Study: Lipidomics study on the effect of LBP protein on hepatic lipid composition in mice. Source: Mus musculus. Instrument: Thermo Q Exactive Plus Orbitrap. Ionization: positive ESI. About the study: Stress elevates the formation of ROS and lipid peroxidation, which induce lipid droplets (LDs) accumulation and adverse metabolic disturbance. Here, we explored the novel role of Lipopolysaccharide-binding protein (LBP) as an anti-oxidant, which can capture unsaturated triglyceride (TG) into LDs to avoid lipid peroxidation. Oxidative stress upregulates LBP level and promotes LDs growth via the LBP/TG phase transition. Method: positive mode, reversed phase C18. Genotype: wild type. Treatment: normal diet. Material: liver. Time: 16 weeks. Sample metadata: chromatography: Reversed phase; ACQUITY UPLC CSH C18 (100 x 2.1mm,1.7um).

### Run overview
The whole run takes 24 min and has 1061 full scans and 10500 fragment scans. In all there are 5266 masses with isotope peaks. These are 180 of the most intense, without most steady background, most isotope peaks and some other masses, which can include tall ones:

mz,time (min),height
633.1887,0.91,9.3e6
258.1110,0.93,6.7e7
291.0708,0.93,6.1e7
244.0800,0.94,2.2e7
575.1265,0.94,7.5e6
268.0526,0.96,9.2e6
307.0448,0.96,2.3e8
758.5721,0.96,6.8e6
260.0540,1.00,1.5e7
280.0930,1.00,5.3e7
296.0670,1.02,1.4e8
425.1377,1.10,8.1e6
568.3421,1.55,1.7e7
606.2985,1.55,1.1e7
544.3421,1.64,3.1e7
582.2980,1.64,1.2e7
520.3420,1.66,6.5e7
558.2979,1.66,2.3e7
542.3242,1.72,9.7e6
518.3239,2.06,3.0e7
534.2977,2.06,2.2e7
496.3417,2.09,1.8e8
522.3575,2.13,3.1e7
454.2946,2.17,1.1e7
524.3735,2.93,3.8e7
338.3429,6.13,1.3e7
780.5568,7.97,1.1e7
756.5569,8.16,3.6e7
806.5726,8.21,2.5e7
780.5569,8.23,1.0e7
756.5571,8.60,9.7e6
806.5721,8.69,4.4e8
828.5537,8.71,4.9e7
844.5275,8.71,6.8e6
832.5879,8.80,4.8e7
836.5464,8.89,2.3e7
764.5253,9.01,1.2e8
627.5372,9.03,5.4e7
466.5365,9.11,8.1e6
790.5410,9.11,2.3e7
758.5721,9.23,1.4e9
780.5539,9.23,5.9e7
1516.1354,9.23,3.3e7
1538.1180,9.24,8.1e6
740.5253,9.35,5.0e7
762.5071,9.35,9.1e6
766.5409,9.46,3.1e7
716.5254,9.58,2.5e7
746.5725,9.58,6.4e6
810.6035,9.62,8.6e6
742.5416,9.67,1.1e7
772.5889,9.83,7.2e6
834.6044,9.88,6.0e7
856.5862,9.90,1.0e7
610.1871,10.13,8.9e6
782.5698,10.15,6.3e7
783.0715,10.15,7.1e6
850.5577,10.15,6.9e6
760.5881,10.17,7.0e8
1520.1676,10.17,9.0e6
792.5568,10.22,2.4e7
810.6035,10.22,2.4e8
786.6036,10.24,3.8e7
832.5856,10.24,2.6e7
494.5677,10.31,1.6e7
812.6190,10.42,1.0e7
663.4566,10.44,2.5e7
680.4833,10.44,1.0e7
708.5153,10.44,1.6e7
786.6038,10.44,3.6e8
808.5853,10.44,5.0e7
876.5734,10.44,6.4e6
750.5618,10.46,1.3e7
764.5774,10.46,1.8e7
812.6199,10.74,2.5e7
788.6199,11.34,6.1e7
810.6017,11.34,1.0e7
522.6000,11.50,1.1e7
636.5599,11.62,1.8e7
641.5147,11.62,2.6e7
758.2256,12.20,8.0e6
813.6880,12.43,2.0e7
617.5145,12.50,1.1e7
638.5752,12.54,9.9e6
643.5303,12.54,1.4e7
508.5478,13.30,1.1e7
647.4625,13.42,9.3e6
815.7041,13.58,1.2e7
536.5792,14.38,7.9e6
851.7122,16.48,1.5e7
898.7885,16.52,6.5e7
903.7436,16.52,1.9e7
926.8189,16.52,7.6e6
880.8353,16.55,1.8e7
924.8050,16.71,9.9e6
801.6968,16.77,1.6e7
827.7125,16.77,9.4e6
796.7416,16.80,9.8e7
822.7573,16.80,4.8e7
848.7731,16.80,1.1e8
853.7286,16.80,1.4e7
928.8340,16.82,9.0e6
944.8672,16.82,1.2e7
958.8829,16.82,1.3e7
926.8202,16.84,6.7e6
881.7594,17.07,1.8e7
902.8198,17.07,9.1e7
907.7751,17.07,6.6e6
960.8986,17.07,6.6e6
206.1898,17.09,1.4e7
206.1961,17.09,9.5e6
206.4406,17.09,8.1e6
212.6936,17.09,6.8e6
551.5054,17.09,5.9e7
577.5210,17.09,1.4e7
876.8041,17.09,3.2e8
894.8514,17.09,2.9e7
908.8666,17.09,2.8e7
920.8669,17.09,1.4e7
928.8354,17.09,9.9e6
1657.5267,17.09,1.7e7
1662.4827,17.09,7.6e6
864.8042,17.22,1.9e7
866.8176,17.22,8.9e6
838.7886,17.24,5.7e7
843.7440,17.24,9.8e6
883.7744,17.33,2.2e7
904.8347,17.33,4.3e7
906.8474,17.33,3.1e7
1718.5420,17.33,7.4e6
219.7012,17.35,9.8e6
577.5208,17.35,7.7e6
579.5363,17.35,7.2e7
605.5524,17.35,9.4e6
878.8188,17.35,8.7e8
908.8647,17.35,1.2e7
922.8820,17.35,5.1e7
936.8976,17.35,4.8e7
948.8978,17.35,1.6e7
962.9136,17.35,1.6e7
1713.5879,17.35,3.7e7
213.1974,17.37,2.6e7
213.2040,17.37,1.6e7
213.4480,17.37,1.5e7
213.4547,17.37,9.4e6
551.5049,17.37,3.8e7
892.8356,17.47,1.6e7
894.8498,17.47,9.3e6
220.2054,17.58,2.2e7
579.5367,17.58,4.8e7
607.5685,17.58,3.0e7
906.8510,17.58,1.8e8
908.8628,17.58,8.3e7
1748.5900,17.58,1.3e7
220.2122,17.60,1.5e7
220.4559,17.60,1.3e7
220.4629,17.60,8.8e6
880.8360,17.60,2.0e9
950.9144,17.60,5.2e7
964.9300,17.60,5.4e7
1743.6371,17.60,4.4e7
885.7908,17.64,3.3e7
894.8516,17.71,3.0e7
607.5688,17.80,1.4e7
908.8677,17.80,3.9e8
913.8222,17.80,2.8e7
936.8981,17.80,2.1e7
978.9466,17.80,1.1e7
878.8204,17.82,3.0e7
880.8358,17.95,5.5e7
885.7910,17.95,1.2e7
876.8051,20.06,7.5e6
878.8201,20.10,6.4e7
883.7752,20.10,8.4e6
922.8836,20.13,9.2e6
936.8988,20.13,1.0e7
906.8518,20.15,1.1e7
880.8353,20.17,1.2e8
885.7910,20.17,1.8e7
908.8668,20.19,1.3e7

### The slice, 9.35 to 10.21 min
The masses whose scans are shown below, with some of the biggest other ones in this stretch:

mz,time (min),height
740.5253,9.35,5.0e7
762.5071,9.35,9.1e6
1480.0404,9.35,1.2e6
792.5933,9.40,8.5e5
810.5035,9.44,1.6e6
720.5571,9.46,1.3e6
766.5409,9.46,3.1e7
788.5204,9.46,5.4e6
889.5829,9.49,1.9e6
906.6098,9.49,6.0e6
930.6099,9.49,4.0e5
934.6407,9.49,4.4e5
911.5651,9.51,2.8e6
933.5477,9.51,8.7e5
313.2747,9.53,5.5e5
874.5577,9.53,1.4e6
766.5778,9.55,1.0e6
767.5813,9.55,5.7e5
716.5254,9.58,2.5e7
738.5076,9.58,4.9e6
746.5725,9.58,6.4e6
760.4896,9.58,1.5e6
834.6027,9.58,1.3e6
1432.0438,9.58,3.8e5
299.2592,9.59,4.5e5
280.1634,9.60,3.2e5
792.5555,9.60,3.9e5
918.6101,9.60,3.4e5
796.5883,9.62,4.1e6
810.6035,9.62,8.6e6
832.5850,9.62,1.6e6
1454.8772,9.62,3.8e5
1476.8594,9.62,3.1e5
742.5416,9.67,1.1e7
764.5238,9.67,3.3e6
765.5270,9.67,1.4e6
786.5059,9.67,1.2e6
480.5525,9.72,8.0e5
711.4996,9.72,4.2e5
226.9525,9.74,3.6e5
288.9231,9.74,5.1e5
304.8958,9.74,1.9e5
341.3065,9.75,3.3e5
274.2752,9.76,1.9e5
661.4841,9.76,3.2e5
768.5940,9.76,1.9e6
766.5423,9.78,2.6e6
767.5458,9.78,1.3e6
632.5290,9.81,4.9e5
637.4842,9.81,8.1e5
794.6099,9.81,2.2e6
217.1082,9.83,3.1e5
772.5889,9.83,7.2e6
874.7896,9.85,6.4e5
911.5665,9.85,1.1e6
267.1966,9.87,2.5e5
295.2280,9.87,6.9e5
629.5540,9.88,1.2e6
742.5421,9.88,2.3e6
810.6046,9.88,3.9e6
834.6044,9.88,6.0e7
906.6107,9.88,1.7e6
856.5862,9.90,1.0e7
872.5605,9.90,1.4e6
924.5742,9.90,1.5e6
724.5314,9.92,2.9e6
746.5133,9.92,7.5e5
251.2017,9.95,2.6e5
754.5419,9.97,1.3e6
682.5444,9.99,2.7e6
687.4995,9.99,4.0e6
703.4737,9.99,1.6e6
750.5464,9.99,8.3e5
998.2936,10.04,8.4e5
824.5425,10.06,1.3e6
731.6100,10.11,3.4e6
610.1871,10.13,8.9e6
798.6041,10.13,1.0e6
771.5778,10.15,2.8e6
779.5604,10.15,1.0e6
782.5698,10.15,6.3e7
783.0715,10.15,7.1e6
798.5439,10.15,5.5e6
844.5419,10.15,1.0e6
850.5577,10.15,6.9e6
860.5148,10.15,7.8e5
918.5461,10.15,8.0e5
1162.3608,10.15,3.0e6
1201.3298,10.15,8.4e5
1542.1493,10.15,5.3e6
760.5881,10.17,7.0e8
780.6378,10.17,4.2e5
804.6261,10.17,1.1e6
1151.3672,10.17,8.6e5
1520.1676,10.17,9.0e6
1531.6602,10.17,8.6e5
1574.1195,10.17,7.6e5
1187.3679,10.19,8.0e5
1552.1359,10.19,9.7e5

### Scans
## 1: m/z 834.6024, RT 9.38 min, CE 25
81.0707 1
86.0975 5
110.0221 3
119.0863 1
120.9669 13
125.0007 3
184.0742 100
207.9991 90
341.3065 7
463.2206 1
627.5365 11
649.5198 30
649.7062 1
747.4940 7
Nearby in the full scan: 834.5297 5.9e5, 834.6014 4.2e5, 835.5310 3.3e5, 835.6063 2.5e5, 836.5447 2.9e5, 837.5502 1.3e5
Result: Likely formula C48H84NO8P ([M+H]+, ion C48H85NO8P+). (p = 0.95). Likely class: Glycerophospholipids.
Assigned peaks: 649.5198 C36H74O7P+; 341.3065 C21H41O3+; 184.0742 C5H15NO4P+; 86.0975 C5H12N+

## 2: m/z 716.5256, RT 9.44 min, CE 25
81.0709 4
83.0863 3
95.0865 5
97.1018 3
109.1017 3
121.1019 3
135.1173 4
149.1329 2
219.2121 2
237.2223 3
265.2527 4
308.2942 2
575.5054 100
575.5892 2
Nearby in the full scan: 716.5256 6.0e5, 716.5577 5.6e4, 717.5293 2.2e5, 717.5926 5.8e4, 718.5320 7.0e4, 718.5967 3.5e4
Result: Level 3: PE 34:2 | C39H74NO8P | [M+H]+.
Assigned peaks: 95.0865 C7H11+; 81.0709 C6H9+

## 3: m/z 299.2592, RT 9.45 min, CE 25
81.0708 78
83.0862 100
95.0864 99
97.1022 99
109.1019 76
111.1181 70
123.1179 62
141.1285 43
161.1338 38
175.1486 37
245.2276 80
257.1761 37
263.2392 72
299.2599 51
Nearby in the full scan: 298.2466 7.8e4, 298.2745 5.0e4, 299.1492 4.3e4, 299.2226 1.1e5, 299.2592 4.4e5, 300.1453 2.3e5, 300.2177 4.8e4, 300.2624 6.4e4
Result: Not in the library, but it fragments like FA 18:2 offset by +18.0106 = +H2O. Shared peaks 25, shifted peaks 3. Ion formula C18H35O3+. The link is tentative.
Assigned peaks: 299.2599 C18H35O3+ precursor; 263.2392 C18H31O+; 245.2276 C18H29+; 161.1338 C12H17+; 141.1285 C9H17O+; 123.1179 C9H15+; 111.1181 C8H15+; 109.1019 C8H13+; 97.1022 C7H13+; 95.0864 C7H11+; 83.0862 C6H11+; 81.0708 C6H9+

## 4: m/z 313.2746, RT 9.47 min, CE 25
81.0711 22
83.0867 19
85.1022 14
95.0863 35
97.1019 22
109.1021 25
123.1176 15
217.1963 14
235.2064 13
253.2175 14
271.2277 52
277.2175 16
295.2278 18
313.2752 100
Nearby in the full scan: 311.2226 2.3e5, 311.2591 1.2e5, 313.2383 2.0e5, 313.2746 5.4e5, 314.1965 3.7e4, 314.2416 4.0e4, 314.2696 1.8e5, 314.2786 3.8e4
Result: Composition C19H37O3+; not identified further. (p = 0.99).
Assigned peaks: 313.2752 C19H37O3+ precursor; 253.2175 C16H29O2+; 217.1963 C16H25+; 123.1176 C9H15+; 109.1021 C8H13+; 97.1019 C7H13+; 95.0863 C7H11+; 85.1022 C6H13+; 83.0867 C6H11+; 81.0711 C6H9+

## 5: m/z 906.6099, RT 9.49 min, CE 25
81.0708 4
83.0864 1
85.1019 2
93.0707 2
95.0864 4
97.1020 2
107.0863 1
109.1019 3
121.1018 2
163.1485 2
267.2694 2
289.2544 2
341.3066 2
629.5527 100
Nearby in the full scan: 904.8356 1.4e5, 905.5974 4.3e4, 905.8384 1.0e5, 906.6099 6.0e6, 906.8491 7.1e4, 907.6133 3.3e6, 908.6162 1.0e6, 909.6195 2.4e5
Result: Lipid: PI 38:3 (C47H85O13P, [M+NH4]+).

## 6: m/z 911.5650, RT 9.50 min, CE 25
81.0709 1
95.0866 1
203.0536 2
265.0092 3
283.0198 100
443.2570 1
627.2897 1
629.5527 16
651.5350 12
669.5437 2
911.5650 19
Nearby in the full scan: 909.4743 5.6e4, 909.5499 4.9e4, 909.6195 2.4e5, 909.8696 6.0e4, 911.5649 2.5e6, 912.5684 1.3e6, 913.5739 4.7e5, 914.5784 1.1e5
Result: Elutes with scan 5, and the two masses fit one molecule, C47H85O13P, as [M+NH4]+ there and [M+Na]+ here. So this ion is probably C47H85NaO13P+.

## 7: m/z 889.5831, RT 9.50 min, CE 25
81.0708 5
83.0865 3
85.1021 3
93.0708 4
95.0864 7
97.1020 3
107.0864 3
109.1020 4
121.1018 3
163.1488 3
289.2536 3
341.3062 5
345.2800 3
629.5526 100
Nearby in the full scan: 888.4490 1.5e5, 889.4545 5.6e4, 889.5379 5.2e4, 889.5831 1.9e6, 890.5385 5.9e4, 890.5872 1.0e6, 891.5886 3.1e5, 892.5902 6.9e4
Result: Comes out with scan 5, and the two masses fit one molecule, C47H85O13P, as [M+NH4]+ there and [M+H]+ here. The ion is then C47H86O13P+.

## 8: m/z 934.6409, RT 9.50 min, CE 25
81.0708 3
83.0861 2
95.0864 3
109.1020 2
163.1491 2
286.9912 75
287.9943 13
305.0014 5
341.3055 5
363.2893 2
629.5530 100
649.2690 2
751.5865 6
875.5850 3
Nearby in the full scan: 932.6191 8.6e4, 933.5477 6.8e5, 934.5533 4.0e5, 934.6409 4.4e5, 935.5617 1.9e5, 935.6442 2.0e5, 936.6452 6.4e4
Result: Tentative composition C49H93NO13P+. The call may need more than this one scan.

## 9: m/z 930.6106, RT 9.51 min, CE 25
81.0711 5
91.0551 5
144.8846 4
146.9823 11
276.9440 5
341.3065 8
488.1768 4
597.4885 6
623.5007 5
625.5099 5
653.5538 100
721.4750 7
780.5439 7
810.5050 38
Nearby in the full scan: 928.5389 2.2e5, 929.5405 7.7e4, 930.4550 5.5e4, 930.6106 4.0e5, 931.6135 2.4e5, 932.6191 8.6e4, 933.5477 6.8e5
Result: Likely formula C49H85O13P ([M+NH4]+, ion C49H89NO13P+). (p = 0.78).
Assigned peaks: 780.5439 C40H79NO11P+; 625.5099 C37H69O7+; 597.4885 C32H70O7P+; 341.3065 C21H41O3+; 91.0551 C7H7+; 81.0711 C6H9+

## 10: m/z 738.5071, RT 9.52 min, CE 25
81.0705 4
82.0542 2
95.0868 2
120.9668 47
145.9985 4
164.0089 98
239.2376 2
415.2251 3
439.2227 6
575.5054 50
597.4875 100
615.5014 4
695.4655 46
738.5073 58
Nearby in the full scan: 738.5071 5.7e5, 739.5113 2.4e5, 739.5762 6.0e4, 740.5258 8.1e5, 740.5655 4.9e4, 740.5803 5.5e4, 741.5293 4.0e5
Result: Elutes with scan 2, and the two masses fit one molecule, C39H74NO8P, as [M+H]+ there and [M+Na]+ here. The ion is then C39H74NNaO8P+.
Assigned peaks: 738.5073 C39H74NNaO8P+ precursor; 695.4655 C37H69NaO8P+; 615.5014 C37H68NaO5+; 575.5054 C35H68NaO4+; 164.0089 C2H8NNaO4P+; 145.9985 C2H6NNaO3P+

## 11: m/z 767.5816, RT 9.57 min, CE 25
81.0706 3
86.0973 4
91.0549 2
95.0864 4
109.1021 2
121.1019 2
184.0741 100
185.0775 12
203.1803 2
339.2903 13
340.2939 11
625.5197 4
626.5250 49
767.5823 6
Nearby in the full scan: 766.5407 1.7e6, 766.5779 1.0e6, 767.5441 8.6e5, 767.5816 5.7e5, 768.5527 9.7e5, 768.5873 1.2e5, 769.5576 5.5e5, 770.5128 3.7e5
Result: Tentative composition C44H81NO7P+. The selected precursor is its M+1 isotope peak. (p = 0.88) The spectrum may be mixed.

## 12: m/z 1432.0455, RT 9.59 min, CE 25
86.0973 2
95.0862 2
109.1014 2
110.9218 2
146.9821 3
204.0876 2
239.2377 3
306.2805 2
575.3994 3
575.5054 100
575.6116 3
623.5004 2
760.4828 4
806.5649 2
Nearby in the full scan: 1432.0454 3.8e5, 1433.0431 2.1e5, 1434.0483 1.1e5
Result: Comes out with scan 2, and the two masses fit one molecule, C39H74NO8P, as [M+H]+ there and [2M+H]+ here. That would make the ion C78H149N2O16P2+.

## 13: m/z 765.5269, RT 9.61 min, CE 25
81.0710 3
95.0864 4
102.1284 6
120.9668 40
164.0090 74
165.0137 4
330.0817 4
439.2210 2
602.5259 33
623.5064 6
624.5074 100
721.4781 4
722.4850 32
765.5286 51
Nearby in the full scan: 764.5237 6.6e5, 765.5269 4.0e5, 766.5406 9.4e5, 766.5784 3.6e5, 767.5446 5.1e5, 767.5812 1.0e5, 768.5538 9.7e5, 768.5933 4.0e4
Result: Tentative composition C43H75NO8P+. The selected precursor is its M+1 isotope peak.

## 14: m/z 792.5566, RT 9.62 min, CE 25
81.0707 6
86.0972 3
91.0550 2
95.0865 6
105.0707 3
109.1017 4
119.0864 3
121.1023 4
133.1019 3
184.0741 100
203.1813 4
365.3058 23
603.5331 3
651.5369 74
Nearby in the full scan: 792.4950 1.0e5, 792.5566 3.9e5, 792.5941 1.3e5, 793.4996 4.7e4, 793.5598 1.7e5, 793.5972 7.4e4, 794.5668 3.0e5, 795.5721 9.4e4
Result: Composition C45H79NO8P+; not identified further. A better scan would help confirm this. (p = 0.97).
Assigned peaks: 203.1813 C15H23+; 184.0741 C5H15NO4P+; 95.0865 C7H11+; 81.0707 C6H9+

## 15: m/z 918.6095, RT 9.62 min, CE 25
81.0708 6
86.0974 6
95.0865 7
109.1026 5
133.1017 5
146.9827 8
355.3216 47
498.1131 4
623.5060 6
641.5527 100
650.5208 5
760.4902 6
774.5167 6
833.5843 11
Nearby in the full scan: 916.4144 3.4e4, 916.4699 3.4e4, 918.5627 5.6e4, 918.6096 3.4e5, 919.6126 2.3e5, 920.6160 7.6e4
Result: Composition C48H89NO13P+; not identified further.

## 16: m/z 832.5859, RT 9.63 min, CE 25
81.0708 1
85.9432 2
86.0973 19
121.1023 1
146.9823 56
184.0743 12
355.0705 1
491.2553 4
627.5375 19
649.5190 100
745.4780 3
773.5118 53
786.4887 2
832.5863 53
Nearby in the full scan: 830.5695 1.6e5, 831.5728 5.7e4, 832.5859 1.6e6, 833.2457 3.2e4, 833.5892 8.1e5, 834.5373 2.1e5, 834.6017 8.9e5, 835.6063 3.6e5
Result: Composition C46H84NNaO8P+; not identified further.

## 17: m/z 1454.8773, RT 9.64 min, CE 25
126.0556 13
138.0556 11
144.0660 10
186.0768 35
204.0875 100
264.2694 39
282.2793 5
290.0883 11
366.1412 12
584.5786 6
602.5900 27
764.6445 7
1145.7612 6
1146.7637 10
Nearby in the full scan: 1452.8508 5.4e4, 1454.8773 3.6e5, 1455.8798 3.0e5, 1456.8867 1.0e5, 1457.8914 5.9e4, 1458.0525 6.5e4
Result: Likely formula C71H127N3O27 ([M+H]+, ion C71H128N3O27+). (p = 0.78). Likely class: Sphingolipids.
Assigned peaks: 1146.7637 C60H108NO19+; 366.1412 C14H24NO10+; 290.0883 C11H16NO8+; 204.0875 C8H14NO5+; 186.0768 C8H12NO4+; 144.0660 C6H10NO3+; 138.0556 C7H8NO2+; 126.0556 C6H8NO2+

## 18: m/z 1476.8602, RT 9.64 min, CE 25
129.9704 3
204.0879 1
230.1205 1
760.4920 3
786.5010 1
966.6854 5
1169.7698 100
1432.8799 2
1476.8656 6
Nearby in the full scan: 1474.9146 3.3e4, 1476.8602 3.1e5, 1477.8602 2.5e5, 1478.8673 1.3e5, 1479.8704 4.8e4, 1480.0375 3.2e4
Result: Elutes with scan 17, and together they fit one molecule, C71H127N3O27, as [M+H]+ there and [M+Na]+ here. So this ion is probably C71H127N3NaO27+.

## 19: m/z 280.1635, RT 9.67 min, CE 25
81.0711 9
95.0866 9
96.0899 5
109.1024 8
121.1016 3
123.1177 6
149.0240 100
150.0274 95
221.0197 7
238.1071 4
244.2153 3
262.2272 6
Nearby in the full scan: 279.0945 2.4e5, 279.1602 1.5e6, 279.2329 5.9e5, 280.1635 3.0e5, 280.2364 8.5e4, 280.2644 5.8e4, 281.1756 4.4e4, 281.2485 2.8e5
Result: [M+H]+ of C16H22O4; a weak lead is 2-O-butan-2-yl 1-O-butyl benzene-1,2-dicarboxylate, CCCCOC(=O)c1ccccc1C(=O)OC(C)CC or something close to it. The selected precursor is its M+1 isotope peak. (p = 0.50)

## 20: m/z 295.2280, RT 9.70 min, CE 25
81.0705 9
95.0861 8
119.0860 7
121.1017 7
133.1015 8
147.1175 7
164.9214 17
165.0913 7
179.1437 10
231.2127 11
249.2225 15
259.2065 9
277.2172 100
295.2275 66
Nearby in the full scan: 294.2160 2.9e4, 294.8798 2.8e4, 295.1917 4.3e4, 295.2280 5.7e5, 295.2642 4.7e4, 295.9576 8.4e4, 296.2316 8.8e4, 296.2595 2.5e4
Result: Composition C18H31O3+; not identified further.

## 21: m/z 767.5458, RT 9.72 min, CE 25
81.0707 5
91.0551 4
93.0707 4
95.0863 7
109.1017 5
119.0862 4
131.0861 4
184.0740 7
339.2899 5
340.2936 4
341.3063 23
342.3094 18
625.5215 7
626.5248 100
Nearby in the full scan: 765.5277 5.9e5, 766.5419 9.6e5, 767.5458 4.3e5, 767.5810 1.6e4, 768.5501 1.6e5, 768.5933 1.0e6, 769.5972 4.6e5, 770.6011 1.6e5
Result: Tentative composition C43H77NO8P+. The selected precursor is its M+1 isotope peak. (p = 0.80)

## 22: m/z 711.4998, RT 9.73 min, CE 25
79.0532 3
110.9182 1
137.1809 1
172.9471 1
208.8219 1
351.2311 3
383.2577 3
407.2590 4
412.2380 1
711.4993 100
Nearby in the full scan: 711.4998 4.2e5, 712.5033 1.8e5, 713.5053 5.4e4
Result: Tentative composition C45H68NaO5+.
Assigned peaks: 711.4993 C45H68NaO5+ precursor; 407.2590 C25H36NaO3+; 383.2577 C23H36NaO3+; 351.2311 C22H32NaO2+

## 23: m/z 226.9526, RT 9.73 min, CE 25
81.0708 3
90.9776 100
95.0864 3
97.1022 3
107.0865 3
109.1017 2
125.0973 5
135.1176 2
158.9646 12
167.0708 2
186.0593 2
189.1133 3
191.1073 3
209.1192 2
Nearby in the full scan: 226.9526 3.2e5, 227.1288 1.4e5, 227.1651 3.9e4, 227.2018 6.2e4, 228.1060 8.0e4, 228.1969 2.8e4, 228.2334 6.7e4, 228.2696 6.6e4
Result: Likely salt cluster ion. (p = 0.97)

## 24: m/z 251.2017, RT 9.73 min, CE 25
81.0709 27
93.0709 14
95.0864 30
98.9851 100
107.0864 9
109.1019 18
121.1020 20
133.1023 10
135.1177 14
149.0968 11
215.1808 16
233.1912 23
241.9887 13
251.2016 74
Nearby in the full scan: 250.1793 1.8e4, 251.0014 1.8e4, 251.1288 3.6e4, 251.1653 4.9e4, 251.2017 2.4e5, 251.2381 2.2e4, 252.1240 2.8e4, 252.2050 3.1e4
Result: Composition C16H27O2+; not identified further. (p = 1.00).
Assigned peaks: 251.2016 C16H27O2+ precursor; 233.1912 C16H25O+; 215.1808 C16H23+; 149.0968 C10H13O+; 135.1177 C10H15+; 133.1023 C10H13+; 121.1020 C9H13+; 109.1019 C8H13+; 107.0864 C8H11+; 95.0864 C7H11+; 93.0709 C7H9+; 81.0709 C6H9+

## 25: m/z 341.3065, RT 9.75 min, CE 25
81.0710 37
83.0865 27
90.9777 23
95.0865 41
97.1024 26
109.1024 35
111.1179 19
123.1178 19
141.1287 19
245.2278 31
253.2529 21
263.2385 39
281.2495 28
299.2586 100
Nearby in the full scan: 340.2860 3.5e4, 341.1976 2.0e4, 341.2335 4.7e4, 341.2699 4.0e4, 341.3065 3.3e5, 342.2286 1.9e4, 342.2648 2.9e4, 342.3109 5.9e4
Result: Composition C21H41O3+; not identified further. May be an in-source fragment. (p = 0.99).
Assigned peaks: 281.2495 C18H33O2+; 263.2385 C18H31O+; 245.2278 C18H29+; 141.1287 C9H17O+; 123.1178 C9H15+; 111.1179 C8H15+; 109.1024 C8H13+; 97.1024 C7H13+; 95.0865 C7H11+; 83.0865 C6H11+; 81.0710 C6H9+

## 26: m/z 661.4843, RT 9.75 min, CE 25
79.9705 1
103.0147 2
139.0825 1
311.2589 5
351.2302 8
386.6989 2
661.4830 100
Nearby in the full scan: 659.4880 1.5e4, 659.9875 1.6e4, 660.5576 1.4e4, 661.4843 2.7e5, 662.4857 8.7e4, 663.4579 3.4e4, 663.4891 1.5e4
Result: Tentative composition C41H66NaO5+. This ion alone may not settle the call.

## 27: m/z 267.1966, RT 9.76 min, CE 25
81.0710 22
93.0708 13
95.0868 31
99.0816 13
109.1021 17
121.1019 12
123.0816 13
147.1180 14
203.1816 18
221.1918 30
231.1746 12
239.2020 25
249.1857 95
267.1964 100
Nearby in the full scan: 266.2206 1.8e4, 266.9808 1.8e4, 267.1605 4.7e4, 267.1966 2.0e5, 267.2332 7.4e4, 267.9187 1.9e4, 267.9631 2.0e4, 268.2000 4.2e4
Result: Composition C16H27O3+; not identified further. (p = 1.00).
Assigned peaks: 267.1964 C16H27O3+ precursor; 239.2020 C15H27O2+; 221.1918 C15H25O+; 203.1816 C15H23+; 147.1180 C11H15+; 123.0816 C8H11O+; 121.1019 C9H13+; 109.1021 C8H13+; 99.0816 C6H11O+; 95.0868 C7H11+; 93.0708 C7H9+; 81.0710 C6H9+

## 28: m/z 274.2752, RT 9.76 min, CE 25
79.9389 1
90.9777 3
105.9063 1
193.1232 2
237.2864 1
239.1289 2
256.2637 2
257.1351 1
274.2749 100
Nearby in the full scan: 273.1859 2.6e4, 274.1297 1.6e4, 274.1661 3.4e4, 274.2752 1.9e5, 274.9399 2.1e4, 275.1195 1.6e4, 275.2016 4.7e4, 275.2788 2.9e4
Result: Tentative composition C16H36NO2+.

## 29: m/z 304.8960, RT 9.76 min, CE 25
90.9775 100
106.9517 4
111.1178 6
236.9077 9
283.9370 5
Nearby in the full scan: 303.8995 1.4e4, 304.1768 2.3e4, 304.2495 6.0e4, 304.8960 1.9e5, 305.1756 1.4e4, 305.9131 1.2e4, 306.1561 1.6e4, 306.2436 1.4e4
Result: Likely inorganic or metal-containing ion. (p = 0.80)

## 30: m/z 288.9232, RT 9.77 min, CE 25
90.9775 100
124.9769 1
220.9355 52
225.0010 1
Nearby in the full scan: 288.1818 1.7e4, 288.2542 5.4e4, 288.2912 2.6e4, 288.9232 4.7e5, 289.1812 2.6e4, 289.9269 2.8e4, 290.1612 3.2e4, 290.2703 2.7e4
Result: Likely inorganic or metal-containing ion. (p = 0.65)

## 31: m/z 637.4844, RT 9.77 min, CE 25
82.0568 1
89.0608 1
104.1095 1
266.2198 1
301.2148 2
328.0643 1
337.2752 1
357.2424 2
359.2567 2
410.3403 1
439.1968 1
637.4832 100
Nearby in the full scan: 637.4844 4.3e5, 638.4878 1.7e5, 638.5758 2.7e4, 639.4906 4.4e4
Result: Composition C39H66NaO5+; not identified further. A better scan would help confirm this.

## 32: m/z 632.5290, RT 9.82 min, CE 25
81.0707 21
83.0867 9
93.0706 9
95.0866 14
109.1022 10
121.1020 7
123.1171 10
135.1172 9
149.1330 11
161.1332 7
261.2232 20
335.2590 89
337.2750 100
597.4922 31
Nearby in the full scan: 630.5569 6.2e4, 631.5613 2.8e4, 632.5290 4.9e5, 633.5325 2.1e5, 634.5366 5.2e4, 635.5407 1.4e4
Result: Level 3: DG 18:2_18:3 | C39H66O5 | [M+NH4]+.
Assigned peaks: 597.4922 C39H65O4+; 261.2232 C18H29O+; 161.1332 C12H17+; 149.1330 C11H17+; 135.1172 C10H15+; 123.1171 C9H15+; 121.1020 C9H13+; 109.1022 C8H13+; 95.0866 C7H11+; 93.0706 C7H9+; 83.0867 C6H11+; 81.0707 C6H9+

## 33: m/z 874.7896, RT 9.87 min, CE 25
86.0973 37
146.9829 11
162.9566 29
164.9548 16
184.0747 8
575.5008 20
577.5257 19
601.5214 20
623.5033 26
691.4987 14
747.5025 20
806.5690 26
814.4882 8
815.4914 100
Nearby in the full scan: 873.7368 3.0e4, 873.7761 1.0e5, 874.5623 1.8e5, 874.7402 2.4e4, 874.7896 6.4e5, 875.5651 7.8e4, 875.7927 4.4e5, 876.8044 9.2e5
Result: Composition C55H104NO6+; not identified further. Much of the strong signal is not assigned to this ion.

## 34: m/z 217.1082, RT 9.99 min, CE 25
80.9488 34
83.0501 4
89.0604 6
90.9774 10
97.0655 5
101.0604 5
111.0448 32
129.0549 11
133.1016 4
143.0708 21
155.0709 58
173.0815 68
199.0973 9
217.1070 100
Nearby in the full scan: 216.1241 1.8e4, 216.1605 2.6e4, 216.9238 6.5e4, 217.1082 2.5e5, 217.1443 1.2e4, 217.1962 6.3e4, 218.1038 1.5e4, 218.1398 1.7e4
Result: Mass differences fit H2O to 199.0973. Fragments with one fitting formula: 111.0448 C6H7O2+, 101.0604 C5H9O2+, 97.0655 C6H9O+, 89.0604 C4H9O2+, 83.0501 C5H7O+. No confident formula. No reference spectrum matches.

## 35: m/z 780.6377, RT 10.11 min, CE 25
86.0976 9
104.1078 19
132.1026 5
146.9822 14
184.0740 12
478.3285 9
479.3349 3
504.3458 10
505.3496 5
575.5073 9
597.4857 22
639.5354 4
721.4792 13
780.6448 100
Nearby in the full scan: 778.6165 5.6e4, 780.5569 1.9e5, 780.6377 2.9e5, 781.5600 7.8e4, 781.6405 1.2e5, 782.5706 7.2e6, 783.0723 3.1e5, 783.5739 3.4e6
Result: Fragments with one fitting formula: 104.1078 C5H14NO+, 86.0976 C5H12N+. No confident formula. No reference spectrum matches.

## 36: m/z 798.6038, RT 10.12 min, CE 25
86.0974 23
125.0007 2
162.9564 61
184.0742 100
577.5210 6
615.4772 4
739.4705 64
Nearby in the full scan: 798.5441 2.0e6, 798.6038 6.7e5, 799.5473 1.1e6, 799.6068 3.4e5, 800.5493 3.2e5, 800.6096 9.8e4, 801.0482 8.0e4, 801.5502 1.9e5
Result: Likely formula C45H84NO8P ([M+H]+, ion C45H85NO8P+). The spectrum may be mixed.

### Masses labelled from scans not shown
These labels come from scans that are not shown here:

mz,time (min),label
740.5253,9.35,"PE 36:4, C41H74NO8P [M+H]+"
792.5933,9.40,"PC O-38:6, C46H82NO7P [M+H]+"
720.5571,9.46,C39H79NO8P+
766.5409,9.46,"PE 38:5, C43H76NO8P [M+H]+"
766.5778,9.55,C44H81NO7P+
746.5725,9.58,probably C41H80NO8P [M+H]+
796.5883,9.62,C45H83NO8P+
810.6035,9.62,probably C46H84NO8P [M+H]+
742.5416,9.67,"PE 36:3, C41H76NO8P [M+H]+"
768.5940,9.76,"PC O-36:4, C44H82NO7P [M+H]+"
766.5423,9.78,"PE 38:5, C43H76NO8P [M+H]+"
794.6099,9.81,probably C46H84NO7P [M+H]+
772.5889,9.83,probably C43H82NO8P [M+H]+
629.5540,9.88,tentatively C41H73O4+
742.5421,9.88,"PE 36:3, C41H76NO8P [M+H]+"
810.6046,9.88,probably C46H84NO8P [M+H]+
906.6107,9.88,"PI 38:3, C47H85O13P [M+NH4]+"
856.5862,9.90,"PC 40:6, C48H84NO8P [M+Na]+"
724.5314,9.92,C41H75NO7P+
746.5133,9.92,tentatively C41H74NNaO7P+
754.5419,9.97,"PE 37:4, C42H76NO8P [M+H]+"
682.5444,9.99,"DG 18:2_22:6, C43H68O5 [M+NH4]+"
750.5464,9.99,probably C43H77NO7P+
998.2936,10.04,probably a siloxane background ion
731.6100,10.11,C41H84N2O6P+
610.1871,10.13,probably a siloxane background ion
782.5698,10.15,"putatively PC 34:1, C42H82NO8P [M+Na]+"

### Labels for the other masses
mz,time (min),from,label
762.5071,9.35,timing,probably [M+Na]+ of the molecule that gives 740.5253 (PE 36:4)
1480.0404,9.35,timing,probably [2M+H]+ of the molecule that gives 740.5253 (PE 36:4)
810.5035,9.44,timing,probably [M+2Na-H]+ of the molecule that gives 766.5409 (PE 38:5)
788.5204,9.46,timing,probably [M+Na]+ of the molecule that gives 766.5409 (PE 38:5)
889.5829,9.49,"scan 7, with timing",probably [M+H]+ of the molecule that gives 906.6098 (PI 38:3)
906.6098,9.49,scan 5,"PI 38:3, C47H85O13P [M+NH4]+"
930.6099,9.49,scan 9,probably C49H85O13P [M+NH4]+
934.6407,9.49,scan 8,tentatively C49H93NO13P+
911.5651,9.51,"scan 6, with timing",probably [M+Na]+ of the molecule that gives 906.6098 (PI 38:3)
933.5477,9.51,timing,probably [M+2Na-H]+ of the molecule that gives 906.6098 (PI 38:3)
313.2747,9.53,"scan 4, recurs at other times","C19H37O3+ (perhaps background, or a peak's tail)"
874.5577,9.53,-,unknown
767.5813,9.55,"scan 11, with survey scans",probably an isotope peak of 766.5778
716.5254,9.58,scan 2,"PE 34:2, C39H74NO8P [M+H]+"
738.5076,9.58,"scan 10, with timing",probably [M+Na]+ of the molecule that gives 716.5254 (PE 34:2)
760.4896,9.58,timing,probably [M+2Na-H]+ of the molecule that gives 716.5254 (PE 34:2)
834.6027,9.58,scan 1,probably C48H84NO8P [M+H]+
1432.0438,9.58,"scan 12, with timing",probably [2M+H]+ of the molecule that gives 716.5254 (PE 34:2)
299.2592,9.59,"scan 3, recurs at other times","C18H35O3+ (perhaps background, or a peak's tail)"
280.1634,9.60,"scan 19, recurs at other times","perhaps an isotope peak of C16H23O4+ (perhaps background, or a peak's tail)"
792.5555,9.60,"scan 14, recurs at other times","probably C45H79NO8P+ (perhaps background, or a peak's tail)"
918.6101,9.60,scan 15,probably C48H89NO13P+
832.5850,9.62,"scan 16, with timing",probably [M+Na]+ of the molecule that gives 810.6035 (C46H84NO8P)
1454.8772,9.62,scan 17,probably C71H127N3O27 [M+H]+
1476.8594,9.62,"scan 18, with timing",probably [M+Na]+ of the molecule that gives 1454.8772 (C71H127N3O27)
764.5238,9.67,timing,probably [M+Na]+ of the molecule that gives 742.5416 (PE 36:3)
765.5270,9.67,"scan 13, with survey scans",probably an isotope peak of 764.5238
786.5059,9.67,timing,probably [M+2Na-H]+ of the molecule that gives 742.5416 (PE 36:3)
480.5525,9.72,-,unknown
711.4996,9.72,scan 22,tentatively C45H68NaO5+
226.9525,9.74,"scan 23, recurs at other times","probably a salt cluster ion (perhaps background, or a peak's tail)"
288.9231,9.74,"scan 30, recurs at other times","probably an inorganic or metal-containing ion (perhaps background, or a peak's tail)"
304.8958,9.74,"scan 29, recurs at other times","probably an inorganic or metal-containing ion (perhaps background, or a peak's tail)"
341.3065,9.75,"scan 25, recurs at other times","C21H41O3+ (perhaps background, or a peak's tail)"
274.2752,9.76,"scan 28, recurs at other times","tentatively C16H36NO2+ (perhaps background, or a peak's tail)"
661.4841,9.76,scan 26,tentatively C41H66NaO5+
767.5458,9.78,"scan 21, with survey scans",probably an isotope peak of 766.5423
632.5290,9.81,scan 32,"DG 18:2_18:3, C39H66O5 [M+NH4]+"
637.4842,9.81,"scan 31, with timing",probably [M+Na]+ of the molecule that gives 632.5290 (DG 18:2_18:3)
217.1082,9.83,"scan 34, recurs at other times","unknown (perhaps background, or a peak's tail)"
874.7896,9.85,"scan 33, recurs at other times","probably C55H104NO6+ (the spectrum may be mixed) (perhaps background, or a peak's tail)"
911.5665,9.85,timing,probably [M+Na]+ of the molecule that gives 906.6107 (PI 38:3)
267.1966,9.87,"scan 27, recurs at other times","C16H27O3+ (perhaps background, or a peak's tail)"
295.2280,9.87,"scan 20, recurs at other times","probably C18H31O3+ (perhaps background, or a peak's tail)"
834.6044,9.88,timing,probably [M+H]+ of the molecule that gives 856.5862 (PC 40:6)
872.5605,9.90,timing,probably [M+K]+ of the molecule that gives 856.5862 (PC 40:6)
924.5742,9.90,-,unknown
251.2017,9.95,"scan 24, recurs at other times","C16H27O2+ (perhaps background, or a peak's tail)"
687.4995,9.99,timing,probably [M+Na]+ of the molecule that gives 682.5444 (DG 18:2_22:6)
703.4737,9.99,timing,probably [M+K]+ of the molecule that gives 682.5444 (DG 18:2_22:6)
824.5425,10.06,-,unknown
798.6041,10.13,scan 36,probably C45H84NO8P [M+H]+ (the spectrum may be mixed)
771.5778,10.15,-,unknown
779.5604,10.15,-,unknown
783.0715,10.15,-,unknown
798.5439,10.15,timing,probably [M+K]+ of the molecule that gives 782.5698 (putatively PC 34:1)
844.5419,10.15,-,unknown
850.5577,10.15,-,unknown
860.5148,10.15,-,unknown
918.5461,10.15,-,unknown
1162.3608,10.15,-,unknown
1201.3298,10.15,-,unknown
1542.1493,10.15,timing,probably [2M+Na]+ of the molecule that gives 782.5698 (putatively PC 34:1)
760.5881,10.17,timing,probably [M+H]+ of the molecule that gives 782.5698 (putatively PC 34:1)
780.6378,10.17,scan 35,unknown
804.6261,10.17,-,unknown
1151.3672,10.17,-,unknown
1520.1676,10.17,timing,probably [2M+H]+ of the molecule that gives 782.5698 (putatively PC 34:1)
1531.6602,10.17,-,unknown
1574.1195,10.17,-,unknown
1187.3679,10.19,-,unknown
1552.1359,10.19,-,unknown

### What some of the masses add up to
- At 9.35 min, 3 masses probably come from one molecule, PE 36:4 (C41H74NO8P): 740.5253 [M+H]+, 762.5071 [M+Na]+ and 1480.0404 [2M+H]+.
- At 9.46 min, 3 masses probably come from one molecule, PE 38:5 (C43H76NO8P): 766.5409 [M+H]+, 788.5204 [M+Na]+ and 810.5035 [M+2Na-H]+.
- At 9.49 min, 4 masses probably come from one molecule, PI 38:3 (C47H85O13P): 906.6098 [M+NH4]+, 889.5829 [M+H]+, 911.5651 [M+Na]+ and 933.5477 [M+2Na-H]+.
- At 9.58 min, 4 masses probably come from one molecule, PE 34:2 (C39H74NO8P): 716.5254 [M+H]+, 738.5076 [M+Na]+, 760.4896 [M+2Na-H]+ and 1432.0438 [2M+H]+.
- At 9.62 min, 2 masses probably come from one molecule, C71H127N3O27: 1454.8772 [M+H]+ and 1476.8594 [M+Na]+.
- At 9.62 min, 2 masses probably come from one molecule, C46H84NO8P: 810.6035 [M+H]+ and 832.5850 [M+Na]+.
- At 9.67 min, 3 masses probably come from one molecule, PE 36:3 (C41H76NO8P): 742.5416 [M+H]+, 764.5238 [M+Na]+ and 786.5059 [M+2Na-H]+.
- At 9.81 min, 2 masses probably come from one molecule, DG 18:2_18:3 (C39H66O5): 632.5290 [M+NH4]+ and 637.4842 [M+Na]+.
- At 9.88 min, 2 masses probably come from one molecule, PI 38:3 (C47H85O13P): 906.6107 [M+NH4]+ and 911.5665 [M+Na]+.
- At 9.90 min, 3 masses probably come from one molecule, PC 40:6 (C48H84NO8P): 856.5862 [M+Na]+, 834.6044 [M+H]+ and 872.5605 [M+K]+.
- At 9.99 min, 3 masses probably come from one molecule, DG 18:2_22:6 (C43H68O5): 682.5444 [M+NH4]+, 687.4995 [M+Na]+ and 703.4737 [M+K]+.
- At 10.15 min, 5 masses probably come from one molecule, putatively PC 34:1 (C42H82NO8P): 782.5698 [M+Na]+, 760.5881 [M+H]+, 798.5439 [M+K]+, 1520.1676 [2M+H]+ and 1542.1493 [2M+Na]+.